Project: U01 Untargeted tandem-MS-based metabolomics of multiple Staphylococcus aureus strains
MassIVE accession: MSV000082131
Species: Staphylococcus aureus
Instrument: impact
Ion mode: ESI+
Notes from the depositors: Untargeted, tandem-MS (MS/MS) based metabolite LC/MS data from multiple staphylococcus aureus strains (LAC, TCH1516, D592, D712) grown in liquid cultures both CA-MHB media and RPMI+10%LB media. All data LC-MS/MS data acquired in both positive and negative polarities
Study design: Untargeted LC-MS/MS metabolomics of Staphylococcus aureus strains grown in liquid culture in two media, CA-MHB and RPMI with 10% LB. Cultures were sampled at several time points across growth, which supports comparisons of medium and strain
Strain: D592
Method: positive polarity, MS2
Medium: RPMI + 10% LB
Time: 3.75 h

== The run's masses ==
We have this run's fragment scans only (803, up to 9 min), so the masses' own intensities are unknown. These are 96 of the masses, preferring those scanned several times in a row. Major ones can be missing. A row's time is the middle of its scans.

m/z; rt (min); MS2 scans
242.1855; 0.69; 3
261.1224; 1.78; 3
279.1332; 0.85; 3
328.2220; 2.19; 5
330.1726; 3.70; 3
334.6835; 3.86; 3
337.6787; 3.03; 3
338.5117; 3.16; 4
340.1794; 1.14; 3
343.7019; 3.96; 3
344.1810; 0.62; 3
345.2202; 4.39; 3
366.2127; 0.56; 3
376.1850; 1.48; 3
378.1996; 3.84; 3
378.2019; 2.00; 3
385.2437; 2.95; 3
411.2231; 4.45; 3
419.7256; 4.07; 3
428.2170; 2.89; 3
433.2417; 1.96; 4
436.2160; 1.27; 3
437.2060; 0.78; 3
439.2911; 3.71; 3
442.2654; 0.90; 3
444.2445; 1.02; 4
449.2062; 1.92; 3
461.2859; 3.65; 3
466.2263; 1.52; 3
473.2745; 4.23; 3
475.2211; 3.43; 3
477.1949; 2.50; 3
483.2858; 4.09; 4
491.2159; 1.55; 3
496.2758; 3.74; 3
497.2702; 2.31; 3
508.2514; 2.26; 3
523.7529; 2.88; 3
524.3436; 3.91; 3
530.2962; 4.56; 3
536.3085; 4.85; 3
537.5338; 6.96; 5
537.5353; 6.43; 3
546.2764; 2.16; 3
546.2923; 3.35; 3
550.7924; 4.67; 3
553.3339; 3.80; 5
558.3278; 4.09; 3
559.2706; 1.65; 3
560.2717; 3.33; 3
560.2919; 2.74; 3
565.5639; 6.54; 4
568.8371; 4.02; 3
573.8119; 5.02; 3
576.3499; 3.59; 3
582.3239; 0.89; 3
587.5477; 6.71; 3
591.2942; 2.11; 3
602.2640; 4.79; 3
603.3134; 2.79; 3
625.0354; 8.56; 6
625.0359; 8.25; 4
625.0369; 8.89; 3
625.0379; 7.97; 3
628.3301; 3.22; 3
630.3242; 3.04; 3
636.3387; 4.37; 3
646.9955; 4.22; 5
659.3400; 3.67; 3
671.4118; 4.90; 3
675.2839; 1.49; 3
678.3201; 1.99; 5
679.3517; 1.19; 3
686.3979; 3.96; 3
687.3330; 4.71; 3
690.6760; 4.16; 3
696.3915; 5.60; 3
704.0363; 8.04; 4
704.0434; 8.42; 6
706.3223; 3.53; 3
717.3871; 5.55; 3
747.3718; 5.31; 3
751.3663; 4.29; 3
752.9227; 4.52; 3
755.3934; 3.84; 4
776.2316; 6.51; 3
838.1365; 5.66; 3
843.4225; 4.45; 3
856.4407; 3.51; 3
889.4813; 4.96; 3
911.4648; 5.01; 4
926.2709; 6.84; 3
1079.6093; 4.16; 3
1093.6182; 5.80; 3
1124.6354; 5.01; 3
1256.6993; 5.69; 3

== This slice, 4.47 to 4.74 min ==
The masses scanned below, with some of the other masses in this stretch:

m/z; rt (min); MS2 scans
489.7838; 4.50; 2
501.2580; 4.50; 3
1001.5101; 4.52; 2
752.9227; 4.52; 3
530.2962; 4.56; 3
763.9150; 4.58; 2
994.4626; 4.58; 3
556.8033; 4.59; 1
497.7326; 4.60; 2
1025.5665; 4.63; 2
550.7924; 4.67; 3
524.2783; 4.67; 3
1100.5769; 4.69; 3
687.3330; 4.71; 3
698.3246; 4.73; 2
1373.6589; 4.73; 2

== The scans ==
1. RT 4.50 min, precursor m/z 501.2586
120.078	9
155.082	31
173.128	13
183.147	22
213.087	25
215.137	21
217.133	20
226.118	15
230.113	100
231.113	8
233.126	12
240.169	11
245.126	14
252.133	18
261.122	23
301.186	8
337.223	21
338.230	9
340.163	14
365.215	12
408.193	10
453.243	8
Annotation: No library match. Candidate ion formulas, none certain: C27H37N2O7+, score 0.10.

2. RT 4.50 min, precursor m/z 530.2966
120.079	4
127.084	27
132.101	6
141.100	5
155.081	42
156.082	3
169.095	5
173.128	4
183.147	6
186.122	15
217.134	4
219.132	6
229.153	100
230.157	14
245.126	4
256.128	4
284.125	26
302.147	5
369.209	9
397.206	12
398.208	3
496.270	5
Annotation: [M+H]+ of C27H39N5O6; a weak lead is CCC(C)C(NC(=O)C1CCCN1C(=O)C(Cc1ccccc1)NC(=O)C1CCCN1C(=O)CN)C(=O)O or something close to it. Estimated probability 0.52. Class: Polypeptides.
Annotated peaks: m/z 397.206 C18H29N4O6+ | m/z 245.126 C14H17N2O2+ | m/z 229.153 C11H21N2O3+ | m/z 219.132 C9H19N2O4+ | m/z 186.122 C8H16N3O2+ | m/z 173.128 C8H17N2O2+ | m/z 169.095 C8H13N2O2+ | m/z 155.081 C7H11N2O2+ | m/z 132.101 C6H14NO2+
Chance of each structure for C27H39N5O6 [M+H]+: 29% CCC(C)C(NC(=O)C1CCCN1C(=O)C(Cc1ccccc1)NC(=O)C1CCCN1C(=O)CN)C(=O)O | 17% CC(C)CC(NC(=O)C1CCCN1C(=O)C(Cc1ccccc1)NC(=O)C1CCCN1C(=O)CN)C(=O)O | 54% something else

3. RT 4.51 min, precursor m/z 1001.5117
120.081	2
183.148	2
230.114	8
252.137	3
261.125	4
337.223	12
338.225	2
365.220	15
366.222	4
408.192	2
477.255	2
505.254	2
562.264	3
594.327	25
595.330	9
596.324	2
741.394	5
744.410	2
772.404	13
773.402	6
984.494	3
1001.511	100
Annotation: [M+H]+ of C50H68N10O12; a weak lead is CCC(C)C(NC(=O)C1CCCN1C(=O)CNC(=O)C1CCCN1C(=O)C(Cc1ccccc1)NC(=O)C1CCCN1C(=O)C(N)Cc1ccc(O)cc1)C(=O)N1CCCC1C(=O)NC(CC(N)=O)C(=O)O or something close to it. Estimated probability 0.51. Class: Carboxylic acids and derivatives.
Annotated peaks: m/z 1001.511 precursor | m/z 252.137 C17H18NO+ | m/z 183.148 C10H19N2O+ | m/z 120.081 C8H10N+
Chance of each structure for C50H68N10O12 [M+H]+: 26% CCC(C)C(NC(=O)C1CCCN1C(=O)CNC(=O)C1CCCN1C(=O)C(Cc1ccccc1)NC(=O)C1CCCN1C(=O)C(N)Cc1ccc(O)cc1)C(=O)N1CCCC1C(=O)NC(CC(N)=O)C(=O)O | 74% something else

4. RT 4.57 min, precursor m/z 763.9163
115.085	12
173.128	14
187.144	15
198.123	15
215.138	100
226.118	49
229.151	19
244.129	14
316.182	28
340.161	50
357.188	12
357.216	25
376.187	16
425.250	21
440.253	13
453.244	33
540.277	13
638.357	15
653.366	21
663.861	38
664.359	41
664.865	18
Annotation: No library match. No formula scored well. Small ions: 115.085 C5H11N2O+.

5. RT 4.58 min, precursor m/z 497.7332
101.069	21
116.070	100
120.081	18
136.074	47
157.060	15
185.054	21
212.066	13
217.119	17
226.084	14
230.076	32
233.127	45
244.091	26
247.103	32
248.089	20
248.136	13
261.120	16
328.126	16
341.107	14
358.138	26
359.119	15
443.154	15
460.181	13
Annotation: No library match. No formula scored well. Small ions: 120.081 C8H10N+, 116.070 C5H10NO2+, 101.069 C4H9N2O+. Often a marker: 120.081 (phenylalanine immonium); isomers are possible.

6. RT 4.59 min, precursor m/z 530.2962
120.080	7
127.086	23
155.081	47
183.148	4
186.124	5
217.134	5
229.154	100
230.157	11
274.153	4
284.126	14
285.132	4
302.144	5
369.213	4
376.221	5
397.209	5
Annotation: [M+H]+ of C27H39N5O6; a weak lead is CCC(C)C(NC(=O)C1CCCN1C(=O)C(Cc1ccccc1)NC(=O)C1CCCN1C(=O)CN)C(=O)O or something close to it. Estimated probability 0.51. Class: Polypeptides.
Annotated peaks: m/z 376.221 C20H30N3O4+ | m/z 302.144 C11H20N5O5+ | m/z 284.126 C17H18NO3+ | m/z 274.153 C15H20N3O2+ | m/z 229.154 C11H21N2O3+ | m/z 217.134 C13H17N2O+ | m/z 183.148 C10H19N2O+ | m/z 155.081 C7H11N2O2+ | m/z 127.086 C6H11N2O+ | m/z 120.080 C8H10N+
Chance of each structure for C27H39N5O6 [M+H]+: 29% CCC(C)C(NC(=O)C1CCCN1C(=O)C(Cc1ccccc1)NC(=O)C1CCCN1C(=O)CN)C(=O)O | 17% CC(C)CC(NC(=O)C1CCCN1C(=O)C(Cc1ccccc1)NC(=O)C1CCCN1C(=O)CN)C(=O)O | 54% something else

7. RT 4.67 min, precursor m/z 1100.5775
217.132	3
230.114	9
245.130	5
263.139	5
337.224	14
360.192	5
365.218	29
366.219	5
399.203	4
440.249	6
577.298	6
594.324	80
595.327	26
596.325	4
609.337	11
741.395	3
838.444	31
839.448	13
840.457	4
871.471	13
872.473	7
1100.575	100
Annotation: Ion formula C55H78N11O13+; adduct and structure open. Estimated probability 0.98. Class: Carboxylic acids and derivatives.
Annotated peaks: m/z 1100.575 precursor | m/z 263.139 C14H19N2O3+ | m/z 217.132 C13H17N2O+

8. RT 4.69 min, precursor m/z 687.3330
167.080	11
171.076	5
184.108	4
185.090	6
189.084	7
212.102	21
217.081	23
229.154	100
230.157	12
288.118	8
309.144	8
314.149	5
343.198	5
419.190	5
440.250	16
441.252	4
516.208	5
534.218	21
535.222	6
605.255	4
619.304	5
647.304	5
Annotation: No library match. No formula scored well.

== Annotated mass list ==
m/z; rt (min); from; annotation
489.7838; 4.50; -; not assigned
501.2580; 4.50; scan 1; not assigned
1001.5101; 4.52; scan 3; tentatively CCC(C)C(NC(=O)C1CCCN1C(=O)CNC(=O)C1CCCN1C(=O)C(Cc1ccccc1)NC(=O)C1CCCN1C(=O)C(N)Cc1ccc(O)cc1)C(=O)N1CCCC1C(=O)NC(CC(N)=O)C(=O)O or an isomer, C50H68N10O12 [M+H]+
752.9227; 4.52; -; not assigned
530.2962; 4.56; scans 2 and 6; tentatively CCC(C)C(NC(=O)C1CCCN1C(=O)C(Cc1ccccc1)NC(=O)C1CCCN1C(=O)CN)C(=O)O or an isomer, C27H39N5O6 [M+H]+
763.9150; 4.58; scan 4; not assigned
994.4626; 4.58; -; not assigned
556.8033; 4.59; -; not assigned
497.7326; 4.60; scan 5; not assigned
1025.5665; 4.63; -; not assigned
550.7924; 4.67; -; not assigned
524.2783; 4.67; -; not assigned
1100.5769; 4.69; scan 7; C55H78N11O13+
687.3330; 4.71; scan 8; not assigned
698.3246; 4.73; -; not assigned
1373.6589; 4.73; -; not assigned